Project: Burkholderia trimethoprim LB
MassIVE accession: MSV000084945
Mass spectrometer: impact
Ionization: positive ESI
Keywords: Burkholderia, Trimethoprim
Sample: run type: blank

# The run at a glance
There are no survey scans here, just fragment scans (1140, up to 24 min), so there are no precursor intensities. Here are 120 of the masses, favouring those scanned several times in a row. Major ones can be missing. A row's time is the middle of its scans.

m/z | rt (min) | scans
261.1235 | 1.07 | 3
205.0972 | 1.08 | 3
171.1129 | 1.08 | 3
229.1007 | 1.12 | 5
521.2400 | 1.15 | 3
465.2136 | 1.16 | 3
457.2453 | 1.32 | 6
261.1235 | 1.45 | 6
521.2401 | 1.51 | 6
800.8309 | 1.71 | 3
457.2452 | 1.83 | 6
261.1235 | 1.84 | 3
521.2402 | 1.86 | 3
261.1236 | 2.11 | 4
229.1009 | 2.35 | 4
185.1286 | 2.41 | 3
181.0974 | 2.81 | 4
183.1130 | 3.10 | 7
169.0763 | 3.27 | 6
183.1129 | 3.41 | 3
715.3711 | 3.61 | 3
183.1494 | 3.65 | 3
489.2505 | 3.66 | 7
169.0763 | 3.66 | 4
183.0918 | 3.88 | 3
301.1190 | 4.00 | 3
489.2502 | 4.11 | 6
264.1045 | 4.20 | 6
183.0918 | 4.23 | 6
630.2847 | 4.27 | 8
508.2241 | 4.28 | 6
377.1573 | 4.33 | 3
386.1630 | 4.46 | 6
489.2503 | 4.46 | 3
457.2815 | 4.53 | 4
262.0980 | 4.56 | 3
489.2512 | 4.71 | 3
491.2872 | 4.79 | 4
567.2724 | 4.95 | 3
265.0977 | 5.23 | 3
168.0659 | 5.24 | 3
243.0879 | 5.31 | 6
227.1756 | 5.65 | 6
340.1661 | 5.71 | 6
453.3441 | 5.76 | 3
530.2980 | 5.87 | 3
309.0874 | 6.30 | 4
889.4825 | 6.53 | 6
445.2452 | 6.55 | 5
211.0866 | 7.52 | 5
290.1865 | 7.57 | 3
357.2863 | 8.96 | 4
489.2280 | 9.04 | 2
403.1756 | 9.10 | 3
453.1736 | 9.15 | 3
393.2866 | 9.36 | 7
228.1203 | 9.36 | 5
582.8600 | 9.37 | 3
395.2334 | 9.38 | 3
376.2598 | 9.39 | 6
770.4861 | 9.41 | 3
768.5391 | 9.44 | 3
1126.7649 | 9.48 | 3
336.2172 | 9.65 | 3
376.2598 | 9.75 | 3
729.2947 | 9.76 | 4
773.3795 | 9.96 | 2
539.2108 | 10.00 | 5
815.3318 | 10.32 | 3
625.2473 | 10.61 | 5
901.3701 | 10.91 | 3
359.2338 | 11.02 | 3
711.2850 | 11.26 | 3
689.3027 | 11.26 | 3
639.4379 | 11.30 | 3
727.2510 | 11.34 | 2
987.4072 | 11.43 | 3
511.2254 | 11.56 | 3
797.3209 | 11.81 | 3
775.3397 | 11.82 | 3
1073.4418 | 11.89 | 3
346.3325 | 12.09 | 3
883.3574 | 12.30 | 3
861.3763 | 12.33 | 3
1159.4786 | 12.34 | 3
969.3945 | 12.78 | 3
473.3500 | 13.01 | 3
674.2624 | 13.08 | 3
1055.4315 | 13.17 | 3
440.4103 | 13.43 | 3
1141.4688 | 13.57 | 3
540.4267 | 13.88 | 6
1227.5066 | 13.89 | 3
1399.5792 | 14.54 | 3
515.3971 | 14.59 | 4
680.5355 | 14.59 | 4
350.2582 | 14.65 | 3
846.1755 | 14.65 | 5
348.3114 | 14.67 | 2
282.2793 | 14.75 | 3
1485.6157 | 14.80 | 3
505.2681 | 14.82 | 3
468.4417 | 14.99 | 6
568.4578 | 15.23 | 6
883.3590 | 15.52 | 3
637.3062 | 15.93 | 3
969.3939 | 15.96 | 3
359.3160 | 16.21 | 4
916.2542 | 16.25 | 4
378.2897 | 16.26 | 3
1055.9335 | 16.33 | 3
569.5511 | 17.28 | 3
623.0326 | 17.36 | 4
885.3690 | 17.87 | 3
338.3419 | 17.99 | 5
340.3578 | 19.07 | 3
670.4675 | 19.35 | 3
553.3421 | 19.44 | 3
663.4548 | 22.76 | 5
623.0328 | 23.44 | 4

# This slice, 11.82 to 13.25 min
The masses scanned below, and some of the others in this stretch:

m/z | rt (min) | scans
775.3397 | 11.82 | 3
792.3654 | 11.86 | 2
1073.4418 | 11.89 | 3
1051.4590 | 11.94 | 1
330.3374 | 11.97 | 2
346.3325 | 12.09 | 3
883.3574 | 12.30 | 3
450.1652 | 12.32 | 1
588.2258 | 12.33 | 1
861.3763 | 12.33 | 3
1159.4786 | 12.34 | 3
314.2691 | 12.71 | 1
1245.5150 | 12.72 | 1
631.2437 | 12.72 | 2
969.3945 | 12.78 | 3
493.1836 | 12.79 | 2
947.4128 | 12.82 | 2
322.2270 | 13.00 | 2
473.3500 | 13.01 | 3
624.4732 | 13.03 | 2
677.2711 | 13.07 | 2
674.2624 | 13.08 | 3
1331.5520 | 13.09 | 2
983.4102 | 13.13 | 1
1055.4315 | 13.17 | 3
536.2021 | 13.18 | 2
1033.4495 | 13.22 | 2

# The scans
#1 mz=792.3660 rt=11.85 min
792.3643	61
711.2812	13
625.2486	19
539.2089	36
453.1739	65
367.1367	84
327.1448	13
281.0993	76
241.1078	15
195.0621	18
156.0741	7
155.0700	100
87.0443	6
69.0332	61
Ion formula probably C36H58NO18+. This ion alone may not settle the call.

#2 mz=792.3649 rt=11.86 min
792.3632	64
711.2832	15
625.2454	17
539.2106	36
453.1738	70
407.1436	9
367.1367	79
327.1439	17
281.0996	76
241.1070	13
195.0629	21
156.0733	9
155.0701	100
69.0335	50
Ion C36H58NO18+, likely [M+NH4]+ of C36H54O18; structure open. This ion alone may not settle the call. (p = 0.83).
Peak assignments: m/z 792.3632 C36H58NO18+ precursor | m/z 711.2832 C34H47O16+ | m/z 539.2106 C26H35O12+ | m/z 453.1738 C22H29O10+ | m/z 407.1436 C31H19O+ | m/z 327.1439 C16H23O7+ | m/z 241.1070 C12H17O5+ | m/z 155.0701 C8H11O3+ | m/z 69.0335 C4H5O+

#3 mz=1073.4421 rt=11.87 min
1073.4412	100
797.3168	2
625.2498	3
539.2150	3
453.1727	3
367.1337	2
Ion C48H74NaO25+, likely [M+Na]+ of C48H74O25; structure open. A better scan would help confirm this. (p = 0.80).
Structure candidates for C48H74O25 [M+Na]+, most likely first: CC(O)CC(=O)OC(C)CC(=O)OC(C)CC(=O)OC(C)CC(=O)OC(C)CC(=O)OC(C)CC(=O)OC(C)CC(=O)OC(C)CC(=O)OC(C)CC(=O)OC(C)CC(=O)OC(C)CC(=O)OC(C)CC(=O)O (in silico), p=0.11 | other, p=0.89
Peak assignments: m/z 1073.4412 C48H74NaO25+ precursor | m/z 797.3168 C36H54NaO18+ | m/z 625.2498 C30H41O14+ | m/z 453.1727 C20H30NaO10+ | m/z 367.1337 C25H19O3+

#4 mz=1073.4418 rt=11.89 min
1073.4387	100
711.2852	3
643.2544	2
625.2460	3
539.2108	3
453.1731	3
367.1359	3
Ion C48H74NaO25+, likely [M+Na]+ of C48H74O25; structure open. A better scan would help confirm this. (p = 0.80).
Structure candidates for C48H74O25 [M+Na]+, most likely first: CC(O)CC(=O)OC(C)CC(=O)OC(C)CC(=O)OC(C)CC(=O)OC(C)CC(=O)OC(C)CC(=O)OC(C)CC(=O)OC(C)CC(=O)OC(C)CC(=O)OC(C)CC(=O)OC(C)CC(=O)OC(C)CC(=O)O (in silico), p=0.11 | other, p=0.89
Peak assignments: m/z 1073.4387 C48H74NaO25+ precursor | m/z 643.2544 C28H44NaO15+ | m/z 625.2460 C28H42NaO14+ | m/z 453.1731 C20H30NaO10+ | m/z 367.1359 C16H24NaO8+

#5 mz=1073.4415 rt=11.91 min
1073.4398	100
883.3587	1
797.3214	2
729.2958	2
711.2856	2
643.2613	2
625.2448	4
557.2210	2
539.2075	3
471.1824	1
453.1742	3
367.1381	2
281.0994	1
Ion C48H74NaO25+, likely [M+Na]+ of C48H74O25; structure open. (p = 0.84).
Structure candidates for C48H74O25 [M+Na]+, most likely first: CC(O)CC(=O)OC(C)CC(=O)OC(C)CC(=O)OC(C)CC(=O)OC(C)CC(=O)OC(C)CC(=O)OC(C)CC(=O)OC(C)CC(=O)OC(C)CC(=O)OC(C)CC(=O)OC(C)CC(=O)OC(C)CC(=O)O (in silico), p=0.15 | other, p=0.85
Peak assignments: m/z 1073.4398 C48H74NaO25+ precursor | m/z 711.2856 C34H47O16+ | m/z 643.2613 C30H43O15+ | m/z 625.2448 C28H42NaO14+ | m/z 471.1824 C20H32NaO11+ | m/z 367.1381 C18H23O8+ | m/z 281.0994 C12H18NaO6+

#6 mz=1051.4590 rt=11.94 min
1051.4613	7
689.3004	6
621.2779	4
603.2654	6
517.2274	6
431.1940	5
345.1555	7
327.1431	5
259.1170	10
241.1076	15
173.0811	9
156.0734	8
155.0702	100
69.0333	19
Appears at about the same time as scan 3, and the two masses fit one molecule, C48H74O25, as [M+Na]+ there and [M+H]+ here. That would make the ion C48H75O25+.
Structure candidates for C48H74O25 [M+H]+, most likely first: CC(O)CC(=O)OC(C)CC(=O)OC(C)CC(=O)OC(C)CC(=O)OC(C)CC(=O)OC(C)CC(=O)OC(C)CC(=O)OC(C)CC(=O)OC(C)CC(=O)OC(C)CC(=O)OC(C)CC(=O)OC(C)CC(=O)O (in silico), p=0.17 | other, p=0.83
Peak assignments: m/z 1051.4613 C48H75O25+ precursor | m/z 689.3004 C32H49O16+ | m/z 603.2654 C28H43O14+ | m/z 517.2274 C24H37O12+ | m/z 327.1431 C16H23O7+ | m/z 259.1170 C12H19O6+ | m/z 241.1076 C12H17O5+ | m/z 173.0811 C8H13O4+ | m/z 155.0702 C8H11O3+ | m/z 69.0333 C4H5O+

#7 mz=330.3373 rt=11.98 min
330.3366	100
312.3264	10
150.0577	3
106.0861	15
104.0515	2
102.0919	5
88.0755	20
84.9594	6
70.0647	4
Composition C20H44NO2+; not identified further. (p = 1.00).
Peak assignments: m/z 330.3366 C20H44NO2+ precursor | m/z 312.3264 C20H42NO+ loss of H2O

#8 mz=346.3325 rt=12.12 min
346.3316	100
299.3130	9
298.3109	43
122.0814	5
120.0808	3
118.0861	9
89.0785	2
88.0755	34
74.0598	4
Tentatively N,N-bis(2-hydroxyethyl)hexadecan-1-amine oxide, CCCCCCCCCCCCCCCC[N+]([O-])(CCO)CCO or a related isomer (C20H43NO3, [M+H]+). (p = 0.58).
Peak assignments: m/z 346.3316 C20H44NO3+ precursor | m/z 298.3109 C19H40NO+ loss of CH4O2 | m/z 122.0814 C4H12NO3+ | m/z 118.0861 C5H12NO2+ | m/z 88.0755 C4H10NO+ | m/z 74.0598 C3H8NO+

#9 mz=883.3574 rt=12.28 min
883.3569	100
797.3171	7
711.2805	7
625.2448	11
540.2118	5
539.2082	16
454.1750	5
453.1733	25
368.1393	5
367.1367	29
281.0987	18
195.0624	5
Ion formula probably C40H60NaO20+. (p = 0.89).
Peak assignments: m/z 883.3569 C40H60NaO20+ precursor | m/z 797.3171 C36H54NaO18+ loss of C4H6O2 | m/z 711.2805 C32H48NaO16+ | m/z 625.2448 C28H42NaO14+ | m/z 539.2082 C24H36NaO12+ | m/z 453.1733 C20H30NaO10+ | m/z 367.1367 C16H24NaO8+ | m/z 281.0987 C12H18NaO6+ | m/z 195.0624 C8H12NaO4+

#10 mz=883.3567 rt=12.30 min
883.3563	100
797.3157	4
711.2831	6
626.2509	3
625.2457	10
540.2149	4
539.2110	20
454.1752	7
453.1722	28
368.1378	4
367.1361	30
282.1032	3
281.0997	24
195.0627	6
Ion formula probably C40H60NaO20+. (p = 0.89).
Peak assignments: m/z 883.3563 C40H60NaO20+ precursor | m/z 625.2457 C28H42NaO14+ | m/z 453.1722 C20H30NaO10+ | m/z 367.1361 C16H24NaO8+ | m/z 281.0997 C12H18NaO6+ | m/z 195.0627 C8H12NaO4+

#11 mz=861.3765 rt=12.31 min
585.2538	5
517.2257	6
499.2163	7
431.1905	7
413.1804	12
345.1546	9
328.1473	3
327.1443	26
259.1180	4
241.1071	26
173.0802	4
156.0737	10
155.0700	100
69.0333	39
Ion formula probably C40H61O20+. (p = 0.60).
Structure candidates, most likely first: CC(O)CC(=O)OC(C)CC(=O)OC(C)CC(=O)OC(C)CC(=O)OC(C)CC(=O)OC(C)CC(=O)OC(C)CC(=O)OC(C)CC(=O)OC(C)CC(=O)OC(C)CC(=O)O as [M+H-H2O]+, p=0.10 | CC1CC(=O)OC(C)CC(=O)OC(C)CC(=O)OC(C)CC(=O)OC(C)CC(=O)OC(C)CC(=O)OC(C)CC(=O)OC(C)CC(=O)OC(C)CC(=O)OC(C)CC(=O)O1 as [M+H]+ (in silico), p=0.09 | other, p=0.81
Peak assignments: m/z 585.2538 C28H41O13+ | m/z 517.2257 C24H37O12+ | m/z 499.2163 C24H35O11+ | m/z 431.1905 C20H31O10+ | m/z 413.1804 C20H29O9+ | m/z 345.1546 C16H25O8+ | m/z 327.1443 C16H23O7+ | m/z 241.1071 C12H17O5+ | m/z 155.0700 C8H11O3+ | m/z 69.0333 C4H5O+

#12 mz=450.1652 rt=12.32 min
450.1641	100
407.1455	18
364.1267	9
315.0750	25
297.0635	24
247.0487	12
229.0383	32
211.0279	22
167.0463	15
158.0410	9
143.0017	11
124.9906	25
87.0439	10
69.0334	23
By mass alone: 87.0439 C4H7O2+, 69.0334 C4H5O+. No formula scored well. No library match.

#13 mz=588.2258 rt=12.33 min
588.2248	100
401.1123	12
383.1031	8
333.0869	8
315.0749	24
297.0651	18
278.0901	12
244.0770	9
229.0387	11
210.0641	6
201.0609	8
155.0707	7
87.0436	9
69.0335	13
By mass alone: 155.0707 C8H11O3+, 87.0436 C4H7O2+, 69.0335 C4H5O+. No formula scored well. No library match.

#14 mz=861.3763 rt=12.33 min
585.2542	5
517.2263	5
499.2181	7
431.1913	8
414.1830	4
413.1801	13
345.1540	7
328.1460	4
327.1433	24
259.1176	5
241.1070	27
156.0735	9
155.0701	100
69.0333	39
Ion formula probably C40H61O20+. (p = 0.60).
Structure candidates, most likely first: CC(O)CC(=O)OC(C)CC(=O)OC(C)CC(=O)OC(C)CC(=O)OC(C)CC(=O)OC(C)CC(=O)OC(C)CC(=O)OC(C)CC(=O)OC(C)CC(=O)OC(C)CC(=O)O as [M+H-H2O]+, p=0.10 | CC1CC(=O)OC(C)CC(=O)OC(C)CC(=O)OC(C)CC(=O)OC(C)CC(=O)OC(C)CC(=O)OC(C)CC(=O)OC(C)CC(=O)OC(C)CC(=O)OC(C)CC(=O)O1 as [M+H]+ (in silico), p=0.09 | other, p=0.81
Peak assignments: m/z 585.2542 C28H41O13+ | m/z 517.2263 C24H37O12+ | m/z 499.2181 C24H35O11+ | m/z 431.1913 C20H31O10+ | m/z 413.1801 C20H29O9+ | m/z 345.1540 C16H25O8+ | m/z 327.1433 C16H23O7+ | m/z 259.1176 C12H19O6+ | m/z 241.1070 C12H17O5+ | m/z 155.0701 C8H11O3+ | m/z 69.0333 C4H5O+

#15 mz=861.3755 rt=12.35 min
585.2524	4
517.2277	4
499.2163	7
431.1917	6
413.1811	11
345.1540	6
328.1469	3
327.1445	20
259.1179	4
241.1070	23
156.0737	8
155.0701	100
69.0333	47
Ion formula probably C40H61O20+. (p = 0.60).
Structure candidates, most likely first: CC(O)CC(=O)OC(C)CC(=O)OC(C)CC(=O)OC(C)CC(=O)OC(C)CC(=O)OC(C)CC(=O)OC(C)CC(=O)OC(C)CC(=O)OC(C)CC(=O)OC(C)CC(=O)O as [M+H-H2O]+, p=0.10 | CC1CC(=O)OC(C)CC(=O)OC(C)CC(=O)OC(C)CC(=O)OC(C)CC(=O)OC(C)CC(=O)OC(C)CC(=O)OC(C)CC(=O)OC(C)CC(=O)OC(C)CC(=O)O1 as [M+H]+ (in silico), p=0.09 | other, p=0.81
Peak assignments: m/z 499.2163 C24H35O11+ | m/z 431.1917 C20H31O10+ | m/z 413.1811 C20H29O9+ | m/z 345.1540 C16H25O8+ | m/z 327.1445 C16H23O7+ | m/z 259.1179 C12H19O6+ | m/z 241.1070 C12H17O5+ | m/z 155.0701 C8H11O3+ | m/z 69.0333 C4H5O+

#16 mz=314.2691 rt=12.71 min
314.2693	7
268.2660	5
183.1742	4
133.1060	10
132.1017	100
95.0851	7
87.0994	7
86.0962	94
Ion C18H36NO3+, likely [M+H]+ of C18H35NO3; structure open. (p = 0.98).
Peak assignments: m/z 314.2693 C18H36NO3+ precursor | m/z 183.1742 C12H23O+ | m/z 132.1017 C6H14NO2+ | m/z 95.0851 C7H11+ | m/z 86.0962 C5H12N+

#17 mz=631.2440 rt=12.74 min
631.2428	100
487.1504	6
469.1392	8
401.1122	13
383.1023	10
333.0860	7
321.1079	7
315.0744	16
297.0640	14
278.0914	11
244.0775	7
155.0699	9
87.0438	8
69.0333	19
By mass alone: 155.0699 C8H11O3+, 87.0438 C4H7O2+, 69.0333 C4H5O+. Formula candidates: C24H40N4NaO14+ 0.23. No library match.

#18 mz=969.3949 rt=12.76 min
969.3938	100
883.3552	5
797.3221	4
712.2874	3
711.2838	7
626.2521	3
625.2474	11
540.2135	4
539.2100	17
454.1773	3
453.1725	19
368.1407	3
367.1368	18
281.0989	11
Ion C44H66NaO22+, likely [M+Na]+ of C44H66O22; structure open. (p = 0.84).
Structure candidates for C44H66O22 [M+Na]+, most likely first: CC1CC(=O)OC(C)CC(=O)OC(C)CC(=O)OC(C)CC(=O)OC(C)CC(=O)OC(C)CC(=O)OC(C)CC(=O)OC(C)CC(=O)OC(C)CC(=O)OC(C)CC(=O)OC(C)CC(=O)O1 (in silico), p=0.18 | other, p=0.82
Peak assignments: m/z 969.3938 C44H66NaO22+ precursor | m/z 883.3552 C40H60NaO20+ loss of C4H6O2 | m/z 453.1725 C20H30NaO10+ | m/z 367.1368 C16H24NaO8+ | m/z 281.0989 C12H18NaO6+

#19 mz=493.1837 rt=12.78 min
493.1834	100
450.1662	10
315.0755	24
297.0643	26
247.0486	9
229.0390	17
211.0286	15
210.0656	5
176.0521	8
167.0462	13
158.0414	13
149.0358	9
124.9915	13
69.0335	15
By mass alone: 69.0335 C4H5O+. No formula scored well. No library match.

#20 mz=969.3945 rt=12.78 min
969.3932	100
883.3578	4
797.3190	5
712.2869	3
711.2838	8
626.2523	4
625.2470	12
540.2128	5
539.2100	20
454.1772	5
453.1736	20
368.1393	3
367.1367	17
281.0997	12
Ion C44H66NaO22+, likely [M+Na]+ of C44H66O22; structure open. (p = 0.84).
Structure candidates for C44H66O22 [M+Na]+, most likely first: CC1CC(=O)OC(C)CC(=O)OC(C)CC(=O)OC(C)CC(=O)OC(C)CC(=O)OC(C)CC(=O)OC(C)CC(=O)OC(C)CC(=O)OC(C)CC(=O)OC(C)CC(=O)OC(C)CC(=O)O1 (in silico), p=0.18 | other, p=0.82
Peak assignments: m/z 969.3932 C44H66NaO22+ precursor | m/z 367.1367 C16H24NaO8+ | m/z 281.0997 C12H18NaO6+

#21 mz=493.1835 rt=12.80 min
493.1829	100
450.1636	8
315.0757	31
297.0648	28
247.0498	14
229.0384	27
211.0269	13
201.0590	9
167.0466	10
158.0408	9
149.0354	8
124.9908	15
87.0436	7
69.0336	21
By mass alone: 87.0436 C4H7O2+, 69.0336 C4H5O+. No formula scored well. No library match.

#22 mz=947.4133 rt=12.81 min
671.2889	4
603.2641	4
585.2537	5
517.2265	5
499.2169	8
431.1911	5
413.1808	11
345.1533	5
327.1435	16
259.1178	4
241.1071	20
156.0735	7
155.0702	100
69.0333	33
Appears at about the same time as scan 18, and the two masses fit one molecule, C44H66O22, as [M+Na]+ there and [M+H]+ here. So this ion is probably C44H67O22+.
Peak assignments: m/z 603.2641 C28H43O14+ | m/z 585.2537 C28H41O13+ | m/z 517.2265 C24H37O12+ | m/z 499.2169 C24H35O11+ | m/z 431.1911 C20H31O10+ | m/z 413.1808 C20H29O9+ | m/z 345.1533 C16H25O8+ | m/z 327.1435 C16H23O7+ | m/z 241.1071 C12H17O5+ | m/z 155.0702 C8H11O3+ | m/z 69.0333 C4H5O+

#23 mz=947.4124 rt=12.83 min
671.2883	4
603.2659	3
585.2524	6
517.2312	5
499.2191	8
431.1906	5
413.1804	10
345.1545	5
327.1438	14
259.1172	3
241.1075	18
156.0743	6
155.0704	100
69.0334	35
Appears at about the same time as scan 18, and the two masses fit one molecule, C44H66O22, as [M+Na]+ there and [M+H]+ here. So this ion is probably C44H67O22+.
Peak assignments: m/z 671.2883 C32H47O15+ | m/z 585.2524 C28H41O13+ | m/z 431.1906 C20H31O10+ | m/z 413.1804 C20H29O9+ | m/z 345.1545 C16H25O8+ | m/z 327.1438 C16H23O7+ | m/z 241.1075 C12H17O5+ | m/z 155.0704 C8H11O3+ | m/z 69.0334 C4H5O+

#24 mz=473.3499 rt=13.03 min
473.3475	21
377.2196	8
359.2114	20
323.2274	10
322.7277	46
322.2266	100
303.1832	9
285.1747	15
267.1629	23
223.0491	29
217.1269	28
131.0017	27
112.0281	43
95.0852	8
By mass alone: 95.0852 C7H11+. No formula scored well. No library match.

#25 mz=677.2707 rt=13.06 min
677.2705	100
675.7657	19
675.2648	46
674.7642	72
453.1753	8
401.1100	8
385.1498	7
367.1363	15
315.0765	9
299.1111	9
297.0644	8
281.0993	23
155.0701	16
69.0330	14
By mass alone: 155.0701 C8H11O3+, 69.0330 C4H5O+. No formula scored well. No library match.

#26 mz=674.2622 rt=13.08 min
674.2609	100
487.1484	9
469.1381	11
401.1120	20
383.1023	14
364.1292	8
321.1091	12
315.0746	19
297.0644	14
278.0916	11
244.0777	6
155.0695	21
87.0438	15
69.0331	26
By mass alone: 87.0438 C4H7O2+, 69.0331 C4H5O+. No formula scored well. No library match.

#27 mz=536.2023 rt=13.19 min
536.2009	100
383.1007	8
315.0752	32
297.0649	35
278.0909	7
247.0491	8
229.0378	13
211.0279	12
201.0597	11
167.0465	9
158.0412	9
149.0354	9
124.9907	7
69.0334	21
By mass alone: 69.0334 C4H5O+. No formula scored well. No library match.

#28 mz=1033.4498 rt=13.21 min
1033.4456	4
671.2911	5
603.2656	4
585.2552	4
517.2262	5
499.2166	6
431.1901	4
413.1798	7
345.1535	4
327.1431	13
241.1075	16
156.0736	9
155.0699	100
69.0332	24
Ion C48H73O24+, likely [M+H]+ of C48H72O24; structure open. (p = 0.84).
Structure candidates for C48H72O24 [M+H]+, most likely first: CC1CC(=O)OC(C)CC(=O)OC(C)CC(=O)OC(C)CC(=O)OC(C)CC(=O)OC(C)CC(=O)OC(C)CC(=O)OC(C)CC(=O)OC(C)CC(=O)OC(C)CC(=O)OC(C)CC(=O)OC(C)CC(=O)O1 (in silico), p=0.12 | other, p=0.88
Peak assignments: m/z 1033.4456 C48H73O24+ precursor | m/z 671.2911 C32H47O15+ | m/z 603.2656 C28H43O14+ | m/z 585.2552 C28H41O13+ | m/z 517.2262 C24H37O12+ | m/z 499.2166 C24H35O11+ | m/z 431.1901 C20H31O10+ | m/z 413.1798 C20H29O9+ | m/z 345.1535 C16H25O8+ | m/z 327.1431 C16H23O7+ | m/z 241.1075 C12H17O5+ | m/z 155.0699 C8H11O3+ | m/z 69.0332 C4H5O+

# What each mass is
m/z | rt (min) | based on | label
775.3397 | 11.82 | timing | probably [M+H]+ of the molecule that gives 792.3654 (C36H54O18)
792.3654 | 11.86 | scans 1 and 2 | probably C36H54O18 [M+NH4]+
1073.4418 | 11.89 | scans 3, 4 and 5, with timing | probably [M+Na]+ of the molecule that gives 1051.4590 (C48H74O25)
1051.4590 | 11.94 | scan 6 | probably C48H74O25 [M+H]+
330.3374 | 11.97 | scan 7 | C20H44NO2+
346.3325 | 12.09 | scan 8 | tentatively N,N-bis(2-hydroxyethyl)hexadecan-1-amine oxide or an isomer, C20H43NO3 [M+H]+, usually a lab contaminant
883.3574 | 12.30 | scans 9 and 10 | tentatively C40H60NaO20+
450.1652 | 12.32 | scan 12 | no label
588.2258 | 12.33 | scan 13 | no label
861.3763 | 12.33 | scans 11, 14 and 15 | tentatively C40H61O20+
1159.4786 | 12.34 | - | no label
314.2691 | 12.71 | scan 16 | probably C18H35NO3 [M+H]+
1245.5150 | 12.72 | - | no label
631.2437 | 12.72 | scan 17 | no label
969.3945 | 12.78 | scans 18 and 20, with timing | probably [M+Na]+ of the molecule that gives 947.4128 (C44H66O22)
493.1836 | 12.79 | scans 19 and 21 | no label
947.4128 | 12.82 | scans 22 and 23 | probably C44H66O22 [M+H]+
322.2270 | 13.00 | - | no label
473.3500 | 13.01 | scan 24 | no label
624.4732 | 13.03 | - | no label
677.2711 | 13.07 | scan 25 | no label
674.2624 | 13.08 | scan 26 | no label
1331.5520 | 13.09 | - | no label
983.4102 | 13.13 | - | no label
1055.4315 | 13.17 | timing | probably [M+Na]+ of the molecule that gives 1033.4495 (C48H72O24)
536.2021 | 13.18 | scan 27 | no label
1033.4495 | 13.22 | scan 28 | probably C48H72O24 [M+H]+

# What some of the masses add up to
- At 11.86 min, 2 masses probably come from one molecule, C36H54O18: 792.3654 [M+NH4]+ and 775.3397 [M+H]+.
- At 11.94 min, 2 masses probably come from one molecule, C48H74O25: 1051.4590 [M+H]+ and 1073.4418 [M+Na]+.
- At 12.82 min, 2 masses probably come from one molecule, C44H66O22: 947.4128 [M+H]+ and 969.3945 [M+Na]+.
- At 13.22 min, 2 masses probably come from one molecule, C48H72O24: 1033.4495 [M+H]+ and 1055.4315 [M+Na]+.